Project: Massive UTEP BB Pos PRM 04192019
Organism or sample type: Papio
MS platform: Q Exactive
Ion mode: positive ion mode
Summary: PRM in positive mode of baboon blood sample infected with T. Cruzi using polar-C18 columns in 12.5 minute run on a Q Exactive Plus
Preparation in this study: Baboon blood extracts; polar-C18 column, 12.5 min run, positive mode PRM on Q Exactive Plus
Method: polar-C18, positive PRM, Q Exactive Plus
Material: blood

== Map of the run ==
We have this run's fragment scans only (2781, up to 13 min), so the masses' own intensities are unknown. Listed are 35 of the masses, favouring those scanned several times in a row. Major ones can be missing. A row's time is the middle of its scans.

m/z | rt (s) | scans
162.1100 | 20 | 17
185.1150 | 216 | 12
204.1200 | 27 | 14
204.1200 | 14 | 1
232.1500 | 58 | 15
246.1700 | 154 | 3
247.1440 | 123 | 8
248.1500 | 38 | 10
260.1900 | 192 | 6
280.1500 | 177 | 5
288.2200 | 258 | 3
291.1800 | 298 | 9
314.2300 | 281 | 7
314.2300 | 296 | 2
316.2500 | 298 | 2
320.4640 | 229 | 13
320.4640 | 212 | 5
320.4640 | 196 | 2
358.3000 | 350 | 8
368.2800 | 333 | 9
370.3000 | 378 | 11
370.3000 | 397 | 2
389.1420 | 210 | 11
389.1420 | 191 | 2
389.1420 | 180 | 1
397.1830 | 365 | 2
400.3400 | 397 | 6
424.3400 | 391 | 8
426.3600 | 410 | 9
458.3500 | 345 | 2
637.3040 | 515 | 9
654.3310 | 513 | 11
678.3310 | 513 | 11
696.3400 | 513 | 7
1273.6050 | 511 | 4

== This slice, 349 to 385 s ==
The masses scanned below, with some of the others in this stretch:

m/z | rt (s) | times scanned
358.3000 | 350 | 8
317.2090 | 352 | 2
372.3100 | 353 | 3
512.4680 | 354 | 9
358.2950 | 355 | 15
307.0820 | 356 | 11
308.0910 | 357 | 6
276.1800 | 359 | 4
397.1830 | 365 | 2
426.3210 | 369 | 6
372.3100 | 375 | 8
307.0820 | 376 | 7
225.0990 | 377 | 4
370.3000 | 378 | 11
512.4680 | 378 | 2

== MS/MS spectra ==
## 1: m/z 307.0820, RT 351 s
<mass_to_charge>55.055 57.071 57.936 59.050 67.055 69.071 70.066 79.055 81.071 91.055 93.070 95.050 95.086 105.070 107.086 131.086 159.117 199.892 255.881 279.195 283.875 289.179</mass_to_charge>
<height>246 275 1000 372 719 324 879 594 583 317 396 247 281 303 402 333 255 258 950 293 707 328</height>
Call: By mass alone: 107.086 C8H11+, 105.070 C8H9+, 95.086 C7H11+, 93.070 C7H9+, 91.055 C7H7+, 81.071 C6H9+, 79.055 C6H7+, 70.066 C4H8N+, 69.071 C5H9+, 67.055 C5H7+, 59.050 C3H7O+, 57.071 C4H9+, 55.055 C4H7+. Often a marker: 91.055 (benzyl or tropylium), 70.066 (proline immonium); isomers are possible.

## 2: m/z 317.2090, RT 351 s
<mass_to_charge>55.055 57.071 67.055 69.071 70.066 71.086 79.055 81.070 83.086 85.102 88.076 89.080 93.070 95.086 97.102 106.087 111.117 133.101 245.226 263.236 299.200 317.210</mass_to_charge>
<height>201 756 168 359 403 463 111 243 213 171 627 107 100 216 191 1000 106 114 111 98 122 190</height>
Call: Neutral losses: H2O to 299.200. By mass alone: 133.101 C10H13+, 111.117 C8H15+, 106.087 C4H12NO2+, 97.102 C7H13+, 95.086 C7H11+, 93.070 C7H9+, 88.076 C4H10NO+, 85.102 C6H13+, 83.086 C6H11+, 81.070 C6H9+, 79.055 C6H7+, 71.086 C5H11+, 70.066 C4H8N+, 69.071 C5H9+, 67.055 C5H7+, 57.071 C4H9+, 55.055 C4H7+. Often a marker: 70.066 (proline immonium); isomers are possible.

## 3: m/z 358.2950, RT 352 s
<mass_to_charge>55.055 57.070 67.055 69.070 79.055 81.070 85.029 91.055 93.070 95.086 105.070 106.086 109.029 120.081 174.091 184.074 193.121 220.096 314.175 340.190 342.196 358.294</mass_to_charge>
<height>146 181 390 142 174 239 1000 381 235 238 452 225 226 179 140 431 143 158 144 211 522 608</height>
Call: By mass alone: 106.086 C4H12NO2+, 105.070 C8H9+, 95.086 C7H11+, 93.070 C7H9+, 91.055 C7H7+, 85.029 C4H5O2+, 81.070 C6H9+, 79.055 C6H7+, 69.070 C5H9+, 67.055 C5H7+, 57.070 C4H9+, 55.055 C4H7+. Often a marker: 91.055 (benzyl or tropylium); isomers are possible.

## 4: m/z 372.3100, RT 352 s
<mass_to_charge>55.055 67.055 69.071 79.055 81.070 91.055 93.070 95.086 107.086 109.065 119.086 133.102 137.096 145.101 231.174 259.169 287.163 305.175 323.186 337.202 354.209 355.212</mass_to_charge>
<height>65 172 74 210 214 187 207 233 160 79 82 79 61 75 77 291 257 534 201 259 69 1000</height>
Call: Ion formula C21H42NO4+; adduct and structure open. This scan alone may not settle the call. Some main peaks are unassigned, so the spectrum may be mixed.

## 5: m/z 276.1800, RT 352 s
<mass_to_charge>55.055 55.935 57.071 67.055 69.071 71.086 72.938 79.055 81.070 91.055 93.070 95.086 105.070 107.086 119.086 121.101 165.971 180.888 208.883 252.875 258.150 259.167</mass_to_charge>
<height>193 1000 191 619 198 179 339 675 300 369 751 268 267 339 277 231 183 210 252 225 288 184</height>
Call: Ion formula probably C13H26NO5+. This scan alone may not settle the call.
Annotated peaks:
  55.055 = C4H7+
  57.071 = C4H9+
  67.055 = C5H7+
  69.071 = C5H9+
  71.086 = C5H11+
  79.055 = C6H7+
  81.070 = C6H9+
  91.055 = C7H7+
  93.070 = C7H9+
  95.086 = C7H11+
  105.070 = C8H9+
  107.086 = C8H11+
  119.086 = C9H11+
  121.101 = C9H13+

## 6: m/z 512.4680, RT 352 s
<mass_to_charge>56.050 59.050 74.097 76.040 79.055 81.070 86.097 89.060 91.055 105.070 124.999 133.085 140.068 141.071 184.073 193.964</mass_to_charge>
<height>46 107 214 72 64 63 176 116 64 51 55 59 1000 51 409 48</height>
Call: By mass alone: 105.070 C8H9+, 91.055 C7H7+, 89.060 C4H9O2+, 86.097 C5H12N+, 81.070 C6H9+, 79.055 C6H7+, 76.040 C2H6NO2+, 74.097 C4H12N+, 59.050 C3H7O+.

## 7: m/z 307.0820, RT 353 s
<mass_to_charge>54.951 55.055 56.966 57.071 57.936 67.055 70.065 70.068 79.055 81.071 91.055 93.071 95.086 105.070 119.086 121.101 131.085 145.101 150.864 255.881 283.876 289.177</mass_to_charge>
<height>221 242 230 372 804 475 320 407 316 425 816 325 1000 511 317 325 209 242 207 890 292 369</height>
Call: Ion formula probably C16H11N4O3+. This spectrum alone may not be enough to confirm it.

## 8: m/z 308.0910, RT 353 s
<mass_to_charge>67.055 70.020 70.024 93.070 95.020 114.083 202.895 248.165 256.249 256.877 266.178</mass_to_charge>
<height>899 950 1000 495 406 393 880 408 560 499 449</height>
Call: Ion formula probably C16H15NNaO4+. Another ion of the same compound would help confirm this.

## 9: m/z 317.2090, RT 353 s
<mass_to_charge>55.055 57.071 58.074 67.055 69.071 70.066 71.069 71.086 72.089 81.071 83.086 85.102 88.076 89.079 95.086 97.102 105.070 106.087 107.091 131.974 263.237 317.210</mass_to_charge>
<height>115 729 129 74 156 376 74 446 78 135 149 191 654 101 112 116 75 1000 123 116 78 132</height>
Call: Formula candidates: C15H29N2O5+, score 0.51. Top candidate: [M+H]+ of C15H28N2O5. Assuming C15H29N2O5+: assigned product ions: 106.087 C4H12NO2+, 105.070 C8H9+, 97.102 C7H13+, 95.086 C7H11+, 88.076 C4H10NO+, 85.102 C6H13+, 83.086 C6H11+, 81.071 C6H9+, 71.086 C5H11+, 70.066 C4H8N+, 69.071 C5H9+, 67.055 C5H7+, 57.071 C4H9+, 55.055 C4H7+.

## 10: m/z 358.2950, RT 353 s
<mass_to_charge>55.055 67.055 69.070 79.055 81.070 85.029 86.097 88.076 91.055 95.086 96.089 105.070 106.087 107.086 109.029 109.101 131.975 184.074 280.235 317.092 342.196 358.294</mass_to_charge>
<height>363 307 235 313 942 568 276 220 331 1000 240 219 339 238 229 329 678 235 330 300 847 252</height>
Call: Ion formula probably C20H40NO4+.
Annotated peaks:
  55.055 = C4H7+
  67.055 = C5H7+
  69.070 = C5H9+
  79.055 = C6H7+
  81.070 = C6H9+
  85.029 = C4H5O2+
  91.055 = C7H7+
  95.086 = C7H11+
  105.070 = C8H9+
  107.086 = C8H11+
  109.029 = C6H5O2+
  109.101 = C8H13+
  358.294 = C20H40NO4+ (precursor)

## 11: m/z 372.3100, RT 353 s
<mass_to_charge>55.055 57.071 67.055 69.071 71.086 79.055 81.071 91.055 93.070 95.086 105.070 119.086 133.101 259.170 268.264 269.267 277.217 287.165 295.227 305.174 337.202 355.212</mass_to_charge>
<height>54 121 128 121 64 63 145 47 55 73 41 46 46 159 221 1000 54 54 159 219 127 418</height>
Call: Ion formula probably C21H42NO4+. This scan alone may not settle the call.

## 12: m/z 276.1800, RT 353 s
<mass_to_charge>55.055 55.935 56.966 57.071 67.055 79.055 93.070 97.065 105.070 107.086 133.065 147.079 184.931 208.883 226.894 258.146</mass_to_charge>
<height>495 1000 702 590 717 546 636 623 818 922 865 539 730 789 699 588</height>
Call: Ion formula probably C13H26NO5+. This scan alone may not settle the call.
Annotated peaks:
  55.055 = C4H7+
  57.071 = C4H9+
  67.055 = C5H7+
  79.055 = C6H7+
  93.070 = C7H9+
  97.065 = C6H9O+
  105.070 = C8H9+
  107.086 = C8H11+
  133.065 = C9H9O+

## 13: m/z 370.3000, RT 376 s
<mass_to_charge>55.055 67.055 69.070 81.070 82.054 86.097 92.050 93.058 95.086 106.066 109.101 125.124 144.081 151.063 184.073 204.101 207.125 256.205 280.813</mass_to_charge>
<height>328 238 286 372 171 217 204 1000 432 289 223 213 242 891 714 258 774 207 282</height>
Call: By mass alone: 106.066 C7H8N+, 95.086 C7H11+, 92.050 C6H6N+, 86.097 C5H12N+, 81.070 C6H9+, 69.070 C5H9+, 67.055 C5H7+, 55.055 C4H7+.

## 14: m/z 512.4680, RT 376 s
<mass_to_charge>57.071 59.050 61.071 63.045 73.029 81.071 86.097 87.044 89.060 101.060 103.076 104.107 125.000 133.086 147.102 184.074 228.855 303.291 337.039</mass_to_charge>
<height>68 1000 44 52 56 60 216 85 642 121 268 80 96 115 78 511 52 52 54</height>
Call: By mass alone: 104.107 C5H14NO+, 89.060 C4H9O2+, 87.044 C4H7O2+, 86.097 C5H12N+, 81.071 C6H9+, 73.029 C3H5O2+, 63.045 C2H7O2+, 59.050 C3H7O+, 57.071 C4H9+. Often a marker: 89.060 (polyethylene glycol unit); isomers are possible.

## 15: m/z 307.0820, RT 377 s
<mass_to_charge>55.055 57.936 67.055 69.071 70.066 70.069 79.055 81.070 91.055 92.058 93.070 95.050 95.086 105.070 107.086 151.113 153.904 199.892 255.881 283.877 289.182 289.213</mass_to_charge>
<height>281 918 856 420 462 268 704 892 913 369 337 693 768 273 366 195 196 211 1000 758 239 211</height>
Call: By mass alone: 151.113 C10H15O+, 107.086 C8H11+, 105.070 C8H9+, 95.086 C7H11+, 93.070 C7H9+, 91.055 C7H7+, 81.070 C6H9+, 79.055 C6H7+, 70.066 C4H8N+, 69.071 C5H9+, 67.055 C5H7+, 55.055 C4H7+. Often a marker: 91.055 (benzyl or tropylium), 70.066 (proline immonium); isomers are possible.

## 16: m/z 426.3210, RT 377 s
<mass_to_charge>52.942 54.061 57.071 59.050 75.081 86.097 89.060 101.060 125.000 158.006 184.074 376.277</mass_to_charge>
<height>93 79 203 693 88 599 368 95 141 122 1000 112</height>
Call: By mass alone: 89.060 C4H9O2+, 86.097 C5H12N+, 75.081 C4H11O+, 59.050 C3H7O+, 57.071 C4H9+. Often a marker: 89.060 (polyethylene glycol unit); isomers are possible.

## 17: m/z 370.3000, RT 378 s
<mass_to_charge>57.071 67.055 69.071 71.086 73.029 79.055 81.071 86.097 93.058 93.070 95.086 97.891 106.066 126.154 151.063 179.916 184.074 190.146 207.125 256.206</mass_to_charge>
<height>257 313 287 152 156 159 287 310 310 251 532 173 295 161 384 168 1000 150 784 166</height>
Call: By mass alone: 106.066 C7H8N+, 95.086 C7H11+, 93.070 C7H9+, 86.097 C5H12N+, 81.071 C6H9+, 79.055 C6H7+, 73.029 C3H5O2+, 71.086 C5H11+, 69.071 C5H9+, 67.055 C5H7+, 57.071 C4H9+.

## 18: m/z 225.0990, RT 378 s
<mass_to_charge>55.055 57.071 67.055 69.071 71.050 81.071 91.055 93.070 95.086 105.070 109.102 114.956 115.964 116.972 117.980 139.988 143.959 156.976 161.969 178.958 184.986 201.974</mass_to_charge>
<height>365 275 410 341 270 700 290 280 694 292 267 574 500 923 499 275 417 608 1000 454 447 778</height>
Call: Likely inorganic or metal-containing ion. This scan alone may not settle the call.

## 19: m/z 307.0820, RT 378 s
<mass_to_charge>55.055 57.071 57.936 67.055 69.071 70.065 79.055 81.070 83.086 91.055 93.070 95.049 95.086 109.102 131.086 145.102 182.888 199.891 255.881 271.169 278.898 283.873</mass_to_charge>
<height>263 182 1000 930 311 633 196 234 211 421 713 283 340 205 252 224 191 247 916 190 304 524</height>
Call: By mass alone: 145.102 C11H13+, 131.086 C10H11+, 109.102 C8H13+, 95.086 C7H11+, 93.070 C7H9+, 91.055 C7H7+, 83.086 C6H11+, 81.070 C6H9+, 79.055 C6H7+, 70.065 C4H8N+, 69.071 C5H9+, 67.055 C5H7+, 57.071 C4H9+, 55.055 C4H7+. Often a marker: 91.055 (benzyl or tropylium), 70.065 (proline immonium); isomers are possible.

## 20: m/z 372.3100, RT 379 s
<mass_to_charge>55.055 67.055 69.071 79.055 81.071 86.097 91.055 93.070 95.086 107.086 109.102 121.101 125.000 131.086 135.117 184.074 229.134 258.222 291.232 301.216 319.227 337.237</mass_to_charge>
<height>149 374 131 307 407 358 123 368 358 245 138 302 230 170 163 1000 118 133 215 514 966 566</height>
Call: By mass alone: 135.117 C10H15+, 109.102 C8H13+, 107.086 C8H11+, 95.086 C7H11+, 93.070 C7H9+, 91.055 C7H7+, 86.097 C5H12N+, 81.071 C6H9+, 79.055 C6H7+, 69.071 C5H9+, 67.055 C5H7+, 55.055 C4H7+.

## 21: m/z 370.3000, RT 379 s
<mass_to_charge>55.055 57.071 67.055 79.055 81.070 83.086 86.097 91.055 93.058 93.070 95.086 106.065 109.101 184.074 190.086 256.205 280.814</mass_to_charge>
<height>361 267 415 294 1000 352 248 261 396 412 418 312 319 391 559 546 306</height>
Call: By mass alone: 109.101 C8H13+, 106.065 C7H8N+, 95.086 C7H11+, 93.070 C7H9+, 91.055 C7H7+, 86.097 C5H12N+, 83.086 C6H11+, 81.070 C6H9+, 79.055 C6H7+, 67.055 C5H7+, 57.071 C4H9+, 55.055 C4H7+. Often a marker: 91.055 (benzyl or tropylium); isomers are possible.

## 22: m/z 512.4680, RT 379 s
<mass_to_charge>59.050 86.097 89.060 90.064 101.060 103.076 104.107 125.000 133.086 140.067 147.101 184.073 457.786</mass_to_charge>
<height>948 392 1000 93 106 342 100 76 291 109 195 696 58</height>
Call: By mass alone: 104.107 C5H14NO+, 89.060 C4H9O2+, 86.097 C5H12N+, 59.050 C3H7O+. Often a marker: 89.060 (polyethylene glycol unit); isomers are possible.

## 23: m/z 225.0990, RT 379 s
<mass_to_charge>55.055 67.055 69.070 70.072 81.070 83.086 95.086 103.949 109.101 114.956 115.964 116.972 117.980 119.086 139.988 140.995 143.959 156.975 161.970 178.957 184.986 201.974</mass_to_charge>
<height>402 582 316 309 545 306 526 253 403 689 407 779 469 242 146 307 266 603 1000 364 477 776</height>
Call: Likely inorganic or metal-containing ion. This scan alone may not settle the call.

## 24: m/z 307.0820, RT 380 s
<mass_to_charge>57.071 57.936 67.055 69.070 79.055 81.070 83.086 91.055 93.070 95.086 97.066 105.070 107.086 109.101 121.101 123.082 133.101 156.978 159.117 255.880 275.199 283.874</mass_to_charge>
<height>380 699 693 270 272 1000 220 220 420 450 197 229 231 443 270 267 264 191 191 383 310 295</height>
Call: By mass alone: 133.101 C10H13+, 109.101 C8H13+, 107.086 C8H11+, 105.070 C8H9+, 95.086 C7H11+, 93.070 C7H9+, 91.055 C7H7+, 83.086 C6H11+, 81.070 C6H9+, 79.055 C6H7+, 69.070 C5H9+, 67.055 C5H7+, 57.071 C4H9+. Often a marker: 91.055 (benzyl or tropylium); isomers are possible.

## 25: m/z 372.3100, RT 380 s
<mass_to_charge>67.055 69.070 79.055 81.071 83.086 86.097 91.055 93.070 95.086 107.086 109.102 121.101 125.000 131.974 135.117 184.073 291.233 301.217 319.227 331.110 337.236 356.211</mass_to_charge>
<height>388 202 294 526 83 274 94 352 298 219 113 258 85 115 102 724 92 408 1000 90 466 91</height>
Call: By mass alone: 121.101 C9H13+, 109.102 C8H13+, 107.086 C8H11+, 95.086 C7H11+, 93.070 C7H9+, 91.055 C7H7+, 86.097 C5H12N+, 83.086 C6H11+, 81.071 C6H9+, 79.055 C6H7+, 69.070 C5H9+, 67.055 C5H7+.

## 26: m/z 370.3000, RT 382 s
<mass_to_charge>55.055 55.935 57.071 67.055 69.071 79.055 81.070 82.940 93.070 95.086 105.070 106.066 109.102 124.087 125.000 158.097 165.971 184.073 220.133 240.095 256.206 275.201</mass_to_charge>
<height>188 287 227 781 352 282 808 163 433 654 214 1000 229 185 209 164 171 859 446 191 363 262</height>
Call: By mass alone: 158.097 C11H12N+, 109.102 C8H13+, 106.066 C7H8N+, 105.070 C8H9+, 95.086 C7H11+, 93.070 C7H9+, 81.070 C6H9+, 79.055 C6H7+, 69.071 C5H9+, 67.055 C5H7+, 57.071 C4H9+, 55.055 C4H7+.

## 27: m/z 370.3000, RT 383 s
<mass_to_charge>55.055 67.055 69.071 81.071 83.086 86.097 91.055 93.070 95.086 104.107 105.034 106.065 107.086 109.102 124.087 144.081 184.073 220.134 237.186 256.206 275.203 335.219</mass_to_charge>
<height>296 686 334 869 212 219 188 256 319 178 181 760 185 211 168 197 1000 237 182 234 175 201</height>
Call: By mass alone: 109.102 C8H13+, 107.086 C8H11+, 106.065 C7H8N+, 104.107 C5H14NO+, 95.086 C7H11+, 93.070 C7H9+, 91.055 C7H7+, 86.097 C5H12N+, 83.086 C6H11+, 81.071 C6H9+, 69.071 C5H9+, 67.055 C5H7+, 55.055 C4H7+. Often a marker: 104.107 (choline), 91.055 (benzyl or tropylium); isomers are possible.

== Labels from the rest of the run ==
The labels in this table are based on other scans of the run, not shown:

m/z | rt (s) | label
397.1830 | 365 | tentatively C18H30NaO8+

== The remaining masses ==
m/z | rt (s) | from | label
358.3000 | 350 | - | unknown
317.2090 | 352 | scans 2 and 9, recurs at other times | unknown (perhaps background, or a peak's tail)
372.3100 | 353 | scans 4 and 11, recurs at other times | probably C21H42NO4+ (the spectrum may be mixed) (perhaps background, or a peak's tail)
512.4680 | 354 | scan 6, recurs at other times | unknown (perhaps background, or a peak's tail)
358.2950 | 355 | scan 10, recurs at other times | tentatively C20H40NO4+ (perhaps background, or a peak's tail)
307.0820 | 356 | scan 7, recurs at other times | tentatively C16H11N4O3+ (perhaps background, or a peak's tail)
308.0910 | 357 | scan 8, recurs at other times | tentatively C16H15NNaO4+ (perhaps background, or a peak's tail)
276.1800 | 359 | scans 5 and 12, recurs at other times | tentatively C13H26NO5+ (perhaps background, or a peak's tail)
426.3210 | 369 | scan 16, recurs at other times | unknown (perhaps background, or a peak's tail)
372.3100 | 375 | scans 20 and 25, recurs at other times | unknown (perhaps background, or a peak's tail)
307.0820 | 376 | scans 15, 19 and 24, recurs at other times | unknown (perhaps background, or a peak's tail)
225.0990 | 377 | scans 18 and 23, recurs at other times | probably an inorganic or metal-containing ion (perhaps background, or a peak's tail)
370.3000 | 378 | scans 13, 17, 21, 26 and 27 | unknown
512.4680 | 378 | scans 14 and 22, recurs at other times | unknown (perhaps background, or a peak's tail)